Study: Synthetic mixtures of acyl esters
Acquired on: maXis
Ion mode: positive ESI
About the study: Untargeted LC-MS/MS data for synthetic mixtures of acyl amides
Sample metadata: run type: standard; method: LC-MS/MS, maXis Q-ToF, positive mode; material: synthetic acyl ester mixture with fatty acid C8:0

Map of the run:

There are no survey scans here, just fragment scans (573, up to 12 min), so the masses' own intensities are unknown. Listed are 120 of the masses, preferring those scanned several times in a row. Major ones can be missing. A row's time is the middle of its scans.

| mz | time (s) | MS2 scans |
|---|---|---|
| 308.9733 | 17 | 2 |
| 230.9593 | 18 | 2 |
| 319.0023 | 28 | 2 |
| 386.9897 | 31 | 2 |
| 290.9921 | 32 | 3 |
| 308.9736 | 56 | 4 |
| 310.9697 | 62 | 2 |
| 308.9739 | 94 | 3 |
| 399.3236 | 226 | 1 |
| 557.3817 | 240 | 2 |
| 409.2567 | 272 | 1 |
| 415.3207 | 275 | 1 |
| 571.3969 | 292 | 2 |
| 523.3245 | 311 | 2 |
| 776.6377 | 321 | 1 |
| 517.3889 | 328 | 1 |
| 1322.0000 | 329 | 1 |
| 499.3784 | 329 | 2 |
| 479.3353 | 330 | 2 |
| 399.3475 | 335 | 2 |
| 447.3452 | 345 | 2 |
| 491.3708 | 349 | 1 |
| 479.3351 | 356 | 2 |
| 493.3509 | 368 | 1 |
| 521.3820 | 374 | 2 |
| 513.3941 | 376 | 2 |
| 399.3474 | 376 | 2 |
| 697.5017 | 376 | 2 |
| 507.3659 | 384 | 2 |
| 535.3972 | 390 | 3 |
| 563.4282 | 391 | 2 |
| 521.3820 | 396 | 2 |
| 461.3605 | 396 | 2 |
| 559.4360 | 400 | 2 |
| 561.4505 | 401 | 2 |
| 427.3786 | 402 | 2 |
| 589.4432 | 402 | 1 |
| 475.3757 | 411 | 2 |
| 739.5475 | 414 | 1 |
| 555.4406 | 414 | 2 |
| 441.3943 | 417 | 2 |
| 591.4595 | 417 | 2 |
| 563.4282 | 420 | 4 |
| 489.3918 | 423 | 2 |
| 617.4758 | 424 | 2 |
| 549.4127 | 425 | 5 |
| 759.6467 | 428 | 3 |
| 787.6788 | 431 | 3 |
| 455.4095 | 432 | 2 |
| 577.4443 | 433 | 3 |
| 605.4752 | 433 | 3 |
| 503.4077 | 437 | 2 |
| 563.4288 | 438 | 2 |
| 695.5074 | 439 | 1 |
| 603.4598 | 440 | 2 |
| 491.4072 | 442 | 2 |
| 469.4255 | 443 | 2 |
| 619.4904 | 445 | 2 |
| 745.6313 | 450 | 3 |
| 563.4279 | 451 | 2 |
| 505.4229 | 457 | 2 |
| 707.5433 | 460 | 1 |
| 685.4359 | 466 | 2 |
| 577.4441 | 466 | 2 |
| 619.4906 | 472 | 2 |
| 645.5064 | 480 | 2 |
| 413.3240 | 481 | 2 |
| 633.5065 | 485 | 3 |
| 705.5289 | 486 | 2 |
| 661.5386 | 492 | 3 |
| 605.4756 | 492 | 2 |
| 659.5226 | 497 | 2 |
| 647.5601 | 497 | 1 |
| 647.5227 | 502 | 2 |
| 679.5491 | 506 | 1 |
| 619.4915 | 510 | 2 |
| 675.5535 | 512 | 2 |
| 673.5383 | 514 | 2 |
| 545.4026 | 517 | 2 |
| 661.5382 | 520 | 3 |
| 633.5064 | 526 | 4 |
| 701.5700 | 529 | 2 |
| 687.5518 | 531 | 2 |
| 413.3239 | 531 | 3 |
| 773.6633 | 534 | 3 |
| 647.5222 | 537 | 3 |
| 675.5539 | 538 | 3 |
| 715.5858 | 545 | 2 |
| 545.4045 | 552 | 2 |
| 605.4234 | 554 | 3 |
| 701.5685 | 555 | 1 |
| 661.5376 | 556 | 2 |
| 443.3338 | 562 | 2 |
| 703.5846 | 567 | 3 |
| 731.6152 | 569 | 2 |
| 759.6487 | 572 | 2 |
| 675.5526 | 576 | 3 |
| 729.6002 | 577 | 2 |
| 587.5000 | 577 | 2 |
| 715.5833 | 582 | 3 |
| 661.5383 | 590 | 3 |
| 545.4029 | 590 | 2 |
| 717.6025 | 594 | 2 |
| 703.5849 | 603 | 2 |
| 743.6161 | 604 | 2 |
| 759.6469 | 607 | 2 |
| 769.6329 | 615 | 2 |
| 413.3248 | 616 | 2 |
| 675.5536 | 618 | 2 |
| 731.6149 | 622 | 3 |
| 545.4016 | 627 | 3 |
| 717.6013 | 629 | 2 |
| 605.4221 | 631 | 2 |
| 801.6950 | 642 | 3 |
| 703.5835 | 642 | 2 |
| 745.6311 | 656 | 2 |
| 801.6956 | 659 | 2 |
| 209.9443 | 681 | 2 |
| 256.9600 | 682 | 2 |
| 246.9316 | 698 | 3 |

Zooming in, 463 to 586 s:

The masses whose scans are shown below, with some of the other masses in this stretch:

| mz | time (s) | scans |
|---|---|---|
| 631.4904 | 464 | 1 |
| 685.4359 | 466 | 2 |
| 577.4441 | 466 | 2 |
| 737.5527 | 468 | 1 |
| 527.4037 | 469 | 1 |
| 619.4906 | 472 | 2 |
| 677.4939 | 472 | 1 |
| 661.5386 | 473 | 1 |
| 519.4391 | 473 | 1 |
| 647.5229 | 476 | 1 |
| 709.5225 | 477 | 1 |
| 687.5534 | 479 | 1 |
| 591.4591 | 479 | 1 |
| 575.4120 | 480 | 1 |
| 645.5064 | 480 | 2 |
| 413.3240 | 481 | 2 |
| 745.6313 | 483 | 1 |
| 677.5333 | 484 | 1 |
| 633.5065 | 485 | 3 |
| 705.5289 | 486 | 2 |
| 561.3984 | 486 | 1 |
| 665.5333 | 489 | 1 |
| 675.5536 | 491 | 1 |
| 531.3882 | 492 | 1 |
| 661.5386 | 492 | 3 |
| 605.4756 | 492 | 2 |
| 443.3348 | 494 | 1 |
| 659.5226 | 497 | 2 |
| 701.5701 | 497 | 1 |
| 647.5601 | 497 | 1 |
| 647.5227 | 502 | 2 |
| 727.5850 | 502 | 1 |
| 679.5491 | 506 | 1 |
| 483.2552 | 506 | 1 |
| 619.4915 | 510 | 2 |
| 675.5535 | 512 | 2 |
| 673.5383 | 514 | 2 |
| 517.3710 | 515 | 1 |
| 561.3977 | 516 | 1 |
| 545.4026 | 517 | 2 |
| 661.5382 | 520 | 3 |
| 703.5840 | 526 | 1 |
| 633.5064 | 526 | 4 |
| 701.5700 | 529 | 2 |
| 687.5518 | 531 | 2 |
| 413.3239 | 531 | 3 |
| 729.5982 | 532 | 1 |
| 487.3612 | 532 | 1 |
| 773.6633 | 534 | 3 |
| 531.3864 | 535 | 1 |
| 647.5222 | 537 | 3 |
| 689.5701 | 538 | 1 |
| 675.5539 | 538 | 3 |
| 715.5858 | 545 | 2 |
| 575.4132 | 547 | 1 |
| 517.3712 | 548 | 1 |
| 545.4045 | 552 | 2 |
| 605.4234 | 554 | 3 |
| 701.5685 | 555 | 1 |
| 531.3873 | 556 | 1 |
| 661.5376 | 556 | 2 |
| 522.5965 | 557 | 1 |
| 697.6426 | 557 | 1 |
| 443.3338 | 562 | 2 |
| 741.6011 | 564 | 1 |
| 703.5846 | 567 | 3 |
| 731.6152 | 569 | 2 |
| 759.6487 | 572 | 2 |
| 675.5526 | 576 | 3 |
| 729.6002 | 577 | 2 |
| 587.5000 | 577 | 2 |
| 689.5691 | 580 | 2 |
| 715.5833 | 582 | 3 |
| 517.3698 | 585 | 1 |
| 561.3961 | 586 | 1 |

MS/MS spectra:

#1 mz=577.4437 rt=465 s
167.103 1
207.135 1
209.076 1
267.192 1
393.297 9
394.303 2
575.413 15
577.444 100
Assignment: Best ion formula, uncertain: C33H62NaO6+. This scan alone may not settle the call.

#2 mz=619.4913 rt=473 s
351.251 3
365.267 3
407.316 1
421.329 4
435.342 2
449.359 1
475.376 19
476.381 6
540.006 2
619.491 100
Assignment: Best ion formula, uncertain: C36H68NaO6+.
Annotated peaks:
619.491 C36H68NaO6+ (precursor)
475.376 C28H52NaO4+
449.359 C26H50NaO4+
421.329 C24H46NaO4+
407.316 C25H43O4+
365.267 C20H38NaO4+
351.251 C19H36NaO4+

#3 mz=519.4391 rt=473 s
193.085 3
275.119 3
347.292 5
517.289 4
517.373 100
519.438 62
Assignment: Composition C31H60NaO4+; not identified further. This ion alone may not settle the call.

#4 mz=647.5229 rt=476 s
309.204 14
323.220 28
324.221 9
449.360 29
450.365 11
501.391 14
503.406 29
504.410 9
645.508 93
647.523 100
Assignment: Best ion formula, uncertain: C38H72NaO6+.
Annotated peaks:
647.523 C38H72NaO6+ (precursor)
503.406 C30H56NaO4+
501.391 C30H54NaO4+
449.360 C26H50NaO4+
323.220 C19H31O4+
309.204 C16H30NaO4+

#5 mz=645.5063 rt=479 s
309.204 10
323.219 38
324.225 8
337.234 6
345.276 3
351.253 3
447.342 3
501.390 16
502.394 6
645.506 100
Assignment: Best ion formula, uncertain: C38H70NaO6+.
Annotated peaks:
645.506 C38H70NaO6+ (precursor)
501.390 C30H54NaO4+
351.253 C21H35O4+
345.276 C21H38NaO2+
337.234 C18H34NaO4+
323.219 C17H32NaO4+
309.204 C16H30NaO4+

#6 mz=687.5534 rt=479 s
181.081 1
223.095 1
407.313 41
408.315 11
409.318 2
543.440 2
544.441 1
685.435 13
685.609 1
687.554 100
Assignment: Ion C41H76NaO6+, likely [M+Na]+ of C41H76O6; structure open.
Annotated peaks:
687.554 C41H76NaO6+ (precursor)
407.313 C23H44NaO4+

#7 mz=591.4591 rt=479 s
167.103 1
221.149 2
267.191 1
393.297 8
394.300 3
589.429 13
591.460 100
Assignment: Best ion formula, uncertain: C34H64NaO6+. This scan alone may not settle the call.

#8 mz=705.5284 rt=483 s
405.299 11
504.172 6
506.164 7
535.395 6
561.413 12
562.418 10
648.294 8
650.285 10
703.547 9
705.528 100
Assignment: Best ion formula, uncertain: C40H74NaO8+.

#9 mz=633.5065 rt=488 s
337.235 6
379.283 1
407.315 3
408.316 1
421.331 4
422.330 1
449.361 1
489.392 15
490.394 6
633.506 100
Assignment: Best ion formula, uncertain: C37H70NaO6+.
Annotated peaks:
633.506 C37H70NaO6+ (precursor)
489.392 C29H54NaO4+
421.331 C26H45O4+
407.315 C25H43O4+
379.283 C23H39O4+
337.235 C18H34NaO4+

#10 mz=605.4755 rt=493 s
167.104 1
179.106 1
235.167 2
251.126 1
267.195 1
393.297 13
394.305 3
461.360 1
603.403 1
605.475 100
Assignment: Best ion formula, uncertain: C35H66NaO6+.
Annotated peaks:
605.475 C35H66NaO6+ (precursor)
461.360 C27H50NaO4+
393.297 C22H42NaO4+
267.195 C16H27O3+
251.126 C12H20NaO4+
235.167 C13H24NaO2+
167.104 C8H16NaO2+

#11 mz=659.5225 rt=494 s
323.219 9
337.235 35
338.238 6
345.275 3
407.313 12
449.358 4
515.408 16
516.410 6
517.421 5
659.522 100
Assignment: Best ion formula, uncertain: C39H72NaO6+.
Annotated peaks:
659.522 C39H72NaO6+ (precursor)
517.421 C31H58NaO4+
515.408 C31H56NaO4+
407.313 C23H44NaO4+
337.235 C18H34NaO4+
323.219 C17H32NaO4+

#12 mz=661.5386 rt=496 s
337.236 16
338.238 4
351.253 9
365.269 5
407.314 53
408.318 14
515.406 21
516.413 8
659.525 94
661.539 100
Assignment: Best ion formula, uncertain: C39H74NaO6+. This scan alone may not settle the call.

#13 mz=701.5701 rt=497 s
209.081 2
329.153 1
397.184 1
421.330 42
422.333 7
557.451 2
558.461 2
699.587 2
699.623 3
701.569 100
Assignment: Best ion formula, uncertain: C42H78NaO6+.
Annotated peaks:
701.569 C42H78NaO6+ (precursor)
209.081 C11H13O4+

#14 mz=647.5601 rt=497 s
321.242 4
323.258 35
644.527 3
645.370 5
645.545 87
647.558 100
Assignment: Formula candidates: C41H75O5+ 0.38. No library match.

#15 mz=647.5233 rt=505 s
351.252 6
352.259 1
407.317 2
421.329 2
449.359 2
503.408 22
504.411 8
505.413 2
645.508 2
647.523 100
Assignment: Best ion formula, uncertain: C38H72NaO6+.
Annotated peaks:
647.523 C38H72NaO6+ (precursor)
503.408 C30H56NaO4+
449.359 C26H50NaO4+
421.329 C24H46NaO4+
407.317 C25H43O4+
351.252 C21H35O4+

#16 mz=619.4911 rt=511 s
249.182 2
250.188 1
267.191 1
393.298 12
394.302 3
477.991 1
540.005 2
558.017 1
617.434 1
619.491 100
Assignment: Ion C36H68NaO6+, likely [M+Na]+ of C36H68O6; structure open.
Annotated peaks:
619.491 C36H68NaO6+ (precursor)
249.182 C14H26NaO2+

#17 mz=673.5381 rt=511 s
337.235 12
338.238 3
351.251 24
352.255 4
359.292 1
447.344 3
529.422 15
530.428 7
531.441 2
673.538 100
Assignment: Best ion formula, uncertain: C42H73O6+. This scan alone may not settle the call.

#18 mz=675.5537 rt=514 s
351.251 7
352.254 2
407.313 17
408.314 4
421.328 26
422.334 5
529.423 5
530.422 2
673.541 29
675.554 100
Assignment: Best ion formula, uncertain: C42H75O6+. This scan alone may not settle the call.

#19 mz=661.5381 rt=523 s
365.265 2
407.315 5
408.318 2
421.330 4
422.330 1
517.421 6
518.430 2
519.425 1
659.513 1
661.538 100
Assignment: Best ion formula, uncertain: C39H74NaO6+.
Annotated peaks:
661.538 C39H74NaO6+ (precursor)
517.421 C31H58NaO4+
407.315 C25H43O4+
365.265 C20H38NaO4+

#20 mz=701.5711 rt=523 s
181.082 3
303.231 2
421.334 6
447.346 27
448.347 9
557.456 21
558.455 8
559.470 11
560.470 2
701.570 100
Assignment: Best ion formula, uncertain: C44H77O6+.
Annotated peaks:
701.570 C44H77O6+ (precursor)
557.456 C36H61O4+
447.346 C28H47O4+
303.231 C20H31O2+

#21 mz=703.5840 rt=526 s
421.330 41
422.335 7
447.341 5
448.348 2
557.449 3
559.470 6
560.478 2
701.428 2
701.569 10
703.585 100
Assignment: Best ion formula, uncertain: C42H80NaO6+.
Annotated peaks:
703.585 C42H80NaO6+ (precursor)
559.470 C34H64NaO4+

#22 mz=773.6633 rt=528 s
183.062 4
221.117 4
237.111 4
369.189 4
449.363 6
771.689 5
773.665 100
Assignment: Best ion formula, uncertain: C47H90NaO6+.
Annotated peaks:
773.665 C47H90NaO6+ (precursor)
449.363 C28H49O4+
237.111 C13H17O4+
221.117 C13H17O3+
183.062 C7H12NaO4+

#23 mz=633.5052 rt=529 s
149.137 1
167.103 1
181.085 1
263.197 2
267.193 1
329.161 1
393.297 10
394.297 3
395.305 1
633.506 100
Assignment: Best ion formula, uncertain: C37H70NaO6+. This scan alone may not settle the call.
Annotated peaks:
633.506 C37H70NaO6+ (precursor)
393.297 C22H42NaO4+
267.193 C14H28NaO3+
181.085 C10H13O3+

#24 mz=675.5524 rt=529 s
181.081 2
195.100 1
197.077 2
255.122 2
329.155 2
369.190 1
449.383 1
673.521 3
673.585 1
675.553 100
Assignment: Best ion formula, uncertain: C40H76NaO6+. This scan alone may not settle the call.

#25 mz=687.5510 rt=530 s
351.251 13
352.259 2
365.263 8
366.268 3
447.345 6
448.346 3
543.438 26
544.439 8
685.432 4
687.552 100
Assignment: Best ion formula, uncertain: C41H76NaO6+.
Annotated peaks:
687.552 C41H76NaO6+ (precursor)
543.438 C33H60NaO4+
351.251 C19H36NaO4+

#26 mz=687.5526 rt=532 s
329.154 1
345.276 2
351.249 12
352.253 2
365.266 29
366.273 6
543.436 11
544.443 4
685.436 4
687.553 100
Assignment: Best ion formula, uncertain: C41H76NaO6+.
Annotated peaks:
687.553 C41H76NaO6+ (precursor)
365.266 C20H38NaO4+
351.249 C19H36NaO4+
345.276 C21H38NaO2+

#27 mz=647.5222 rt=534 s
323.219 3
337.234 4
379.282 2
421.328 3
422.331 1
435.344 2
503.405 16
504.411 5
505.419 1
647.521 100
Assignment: Ion C38H72NaO6+, likely [M+Na]+ of C38H72O6; structure open. Likely class: Glycerolipids.
Annotated peaks:
647.521 C38H72NaO6+ (precursor)
503.405 C30H56NaO4+
435.344 C25H48NaO4+
421.328 C24H46NaO4+
379.282 C21H40NaO4+
337.234 C18H34NaO4+
323.219 C17H32NaO4+

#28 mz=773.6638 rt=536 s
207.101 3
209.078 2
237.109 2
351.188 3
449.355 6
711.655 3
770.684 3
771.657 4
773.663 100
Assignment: Best ion formula, uncertain: C47H90NaO6+. This scan alone may not settle the call.

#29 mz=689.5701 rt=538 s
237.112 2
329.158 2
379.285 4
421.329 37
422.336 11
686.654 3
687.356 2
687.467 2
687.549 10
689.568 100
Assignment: Best ion formula, uncertain: C41H78NaO6+.
Annotated peaks:
689.568 C41H78NaO6+ (precursor)
421.329 C24H46NaO4+
379.285 C23H39O4+
237.112 C13H17O4+

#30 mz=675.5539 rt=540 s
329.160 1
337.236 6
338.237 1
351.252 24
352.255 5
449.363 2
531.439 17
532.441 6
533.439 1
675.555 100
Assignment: Best ion formula, uncertain: C40H76NaO6+.
Annotated peaks:
675.555 C40H76NaO6+ (precursor)
531.439 C32H60NaO4+
449.363 C28H49O4+
337.236 C20H33O4+

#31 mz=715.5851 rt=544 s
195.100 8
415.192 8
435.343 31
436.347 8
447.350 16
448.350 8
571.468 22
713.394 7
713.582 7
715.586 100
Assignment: Composition C43H80NaO6+; not identified further. This scan alone may not settle the call.

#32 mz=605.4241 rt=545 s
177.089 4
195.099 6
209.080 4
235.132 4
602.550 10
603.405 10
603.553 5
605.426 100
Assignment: Best ion formula, uncertain: C30H62NaO10+.

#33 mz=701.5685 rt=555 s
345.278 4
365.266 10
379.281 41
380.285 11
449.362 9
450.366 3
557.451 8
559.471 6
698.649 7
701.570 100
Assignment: Best ion formula, uncertain: C42H78NaO6+.
Annotated peaks:
701.570 C42H78NaO6+ (precursor)
449.362 C28H49O4+
379.281 C21H40NaO4+
365.266 C20H38NaO4+
345.278 C23H37O2+

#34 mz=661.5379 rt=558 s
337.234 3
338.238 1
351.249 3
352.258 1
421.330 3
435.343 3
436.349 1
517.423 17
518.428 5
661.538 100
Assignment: Ion C39H74NaO6+, likely [M+Na]+ of C39H74O6; structure open. Likely class: Glycerolipids.
Annotated peaks:
661.538 C39H74NaO6+ (precursor)
517.423 C31H58NaO4+
435.343 C25H48NaO4+
351.249 C19H36NaO4+
337.234 C18H34NaO4+

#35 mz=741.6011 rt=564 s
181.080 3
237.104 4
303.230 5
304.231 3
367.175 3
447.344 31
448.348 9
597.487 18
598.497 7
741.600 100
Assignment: Best ion formula, uncertain: C47H81O6+. This scan alone may not settle the call.

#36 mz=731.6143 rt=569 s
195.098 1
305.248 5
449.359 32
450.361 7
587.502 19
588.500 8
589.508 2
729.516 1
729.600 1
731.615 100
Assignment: Ion C44H84NaO6+, likely [M+Na]+ of C44H84O6; structure open. Likely class: Glycerolipids.
Annotated peaks:
731.615 C44H84NaO6+ (precursor)
587.502 C36H68NaO4+
449.359 C26H50NaO4+
305.248 C20H33O2+

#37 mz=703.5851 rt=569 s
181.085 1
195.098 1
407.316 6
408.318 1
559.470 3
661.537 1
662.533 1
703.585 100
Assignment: Best ion formula, uncertain: C42H80NaO6+.
Annotated peaks:
703.585 C42H80NaO6+ (precursor)
661.537 C39H74NaO6+ loss of C3H6
559.470 C34H64NaO4+
407.316 C25H43O4+
195.098 C9H16NaO3+
181.085 C10H13O3+

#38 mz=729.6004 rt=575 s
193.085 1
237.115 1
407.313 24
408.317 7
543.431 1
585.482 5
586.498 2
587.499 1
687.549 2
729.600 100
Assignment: Best ion formula, uncertain: C44H82NaO6+.
Annotated peaks:
729.600 C44H82NaO6+ (precursor)
407.313 C23H44NaO4+
193.085 C11H13O3+

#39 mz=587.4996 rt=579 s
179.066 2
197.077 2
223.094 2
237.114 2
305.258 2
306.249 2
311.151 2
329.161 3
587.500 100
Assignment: Best ion formula, uncertain: C36H68NaO4+. This scan alone may not settle the call.

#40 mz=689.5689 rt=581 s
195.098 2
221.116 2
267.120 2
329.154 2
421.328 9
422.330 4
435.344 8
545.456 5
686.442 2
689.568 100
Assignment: Best ion formula, uncertain: C41H78NaO6+.

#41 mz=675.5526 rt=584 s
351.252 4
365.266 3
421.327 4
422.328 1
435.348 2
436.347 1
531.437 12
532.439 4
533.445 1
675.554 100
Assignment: Ion C40H76NaO6+, likely [M+Na]+ of C40H76O6; structure open. Likely class: Glycerolipids. This scan alone may not settle the call.
Annotated peaks:
675.554 C40H76NaO6+ (precursor)
531.437 C32H60NaO4+
435.348 C27H47O4+
365.266 C20H38NaO4+
351.252 C21H35O4+

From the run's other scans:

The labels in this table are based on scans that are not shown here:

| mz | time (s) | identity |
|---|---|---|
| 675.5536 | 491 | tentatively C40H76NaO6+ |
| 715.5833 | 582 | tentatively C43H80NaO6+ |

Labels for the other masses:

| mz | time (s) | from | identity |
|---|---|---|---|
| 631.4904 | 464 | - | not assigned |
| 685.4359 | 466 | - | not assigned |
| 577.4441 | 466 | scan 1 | tentatively C33H62NaO6+ |
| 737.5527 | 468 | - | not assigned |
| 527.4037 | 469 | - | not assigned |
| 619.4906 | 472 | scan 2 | tentatively C36H68NaO6+ |
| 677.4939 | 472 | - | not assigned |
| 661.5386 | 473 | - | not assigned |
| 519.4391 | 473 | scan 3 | probably C31H60NaO4+ |
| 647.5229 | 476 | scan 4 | tentatively C38H72NaO6+ |
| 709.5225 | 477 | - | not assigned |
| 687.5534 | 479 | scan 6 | probably C41H76O6 [M+Na]+ |
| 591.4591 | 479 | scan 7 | tentatively C34H64NaO6+ |
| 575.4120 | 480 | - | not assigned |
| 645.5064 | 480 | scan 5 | tentatively C38H70NaO6+ |
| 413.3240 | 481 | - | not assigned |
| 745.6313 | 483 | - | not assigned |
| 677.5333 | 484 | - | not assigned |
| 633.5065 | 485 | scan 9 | tentatively C37H70NaO6+ |
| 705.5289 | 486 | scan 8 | tentatively C40H74NaO8+ |
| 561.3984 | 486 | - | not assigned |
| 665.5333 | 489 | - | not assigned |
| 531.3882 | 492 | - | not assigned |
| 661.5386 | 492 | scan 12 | tentatively C39H74NaO6+ |
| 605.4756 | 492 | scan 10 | tentatively C35H66NaO6+ |
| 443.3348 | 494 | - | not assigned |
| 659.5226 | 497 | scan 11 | tentatively C39H72NaO6+ |
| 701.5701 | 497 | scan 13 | tentatively C42H78NaO6+ |
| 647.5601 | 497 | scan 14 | not assigned |
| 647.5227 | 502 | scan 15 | tentatively C38H72NaO6+ |
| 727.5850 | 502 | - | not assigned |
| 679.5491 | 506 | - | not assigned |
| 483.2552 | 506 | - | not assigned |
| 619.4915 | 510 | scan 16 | probably C36H68O6 [M+Na]+ |
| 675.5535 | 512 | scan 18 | tentatively C42H75O6+ |
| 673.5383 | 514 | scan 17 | tentatively C42H73O6+ |
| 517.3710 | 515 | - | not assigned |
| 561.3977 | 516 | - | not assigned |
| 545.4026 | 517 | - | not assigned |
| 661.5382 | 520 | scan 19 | tentatively C39H74NaO6+ |
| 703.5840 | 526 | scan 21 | tentatively C42H80NaO6+ |
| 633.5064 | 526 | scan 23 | tentatively C37H70NaO6+ |
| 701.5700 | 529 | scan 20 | tentatively C44H77O6+ |
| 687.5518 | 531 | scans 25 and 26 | tentatively C41H76NaO6+ |
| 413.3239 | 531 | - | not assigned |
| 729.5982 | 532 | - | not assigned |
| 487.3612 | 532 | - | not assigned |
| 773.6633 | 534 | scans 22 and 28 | tentatively C47H90NaO6+ |
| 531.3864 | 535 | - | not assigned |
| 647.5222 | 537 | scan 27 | probably C38H72O6 [M+Na]+ |
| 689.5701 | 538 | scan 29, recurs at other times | tentatively C41H78NaO6+ (perhaps background, or a peak's tail) |
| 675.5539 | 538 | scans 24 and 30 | tentatively C40H76NaO6+ |
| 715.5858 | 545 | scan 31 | probably C43H80NaO6+ |
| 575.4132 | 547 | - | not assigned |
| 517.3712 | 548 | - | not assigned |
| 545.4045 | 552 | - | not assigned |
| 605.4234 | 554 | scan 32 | tentatively C30H62NaO10+ |
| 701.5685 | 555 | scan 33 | tentatively C42H78NaO6+ |
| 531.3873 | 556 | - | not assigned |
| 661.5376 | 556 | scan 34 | probably C39H74O6 [M+Na]+ |
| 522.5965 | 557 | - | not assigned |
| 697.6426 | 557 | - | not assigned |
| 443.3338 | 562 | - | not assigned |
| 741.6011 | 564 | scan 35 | tentatively C47H81O6+ |
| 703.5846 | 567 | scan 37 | tentatively C42H80NaO6+ |
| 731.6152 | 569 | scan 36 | probably C44H84O6 [M+Na]+ |
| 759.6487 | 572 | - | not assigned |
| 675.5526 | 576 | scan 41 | probably C40H76O6 [M+Na]+ |
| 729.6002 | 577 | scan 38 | tentatively C44H82NaO6+ |
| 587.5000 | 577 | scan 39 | tentatively C36H68NaO4+ |
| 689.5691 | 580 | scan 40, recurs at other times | tentatively C41H78NaO6+ (perhaps background, or a peak's tail) |
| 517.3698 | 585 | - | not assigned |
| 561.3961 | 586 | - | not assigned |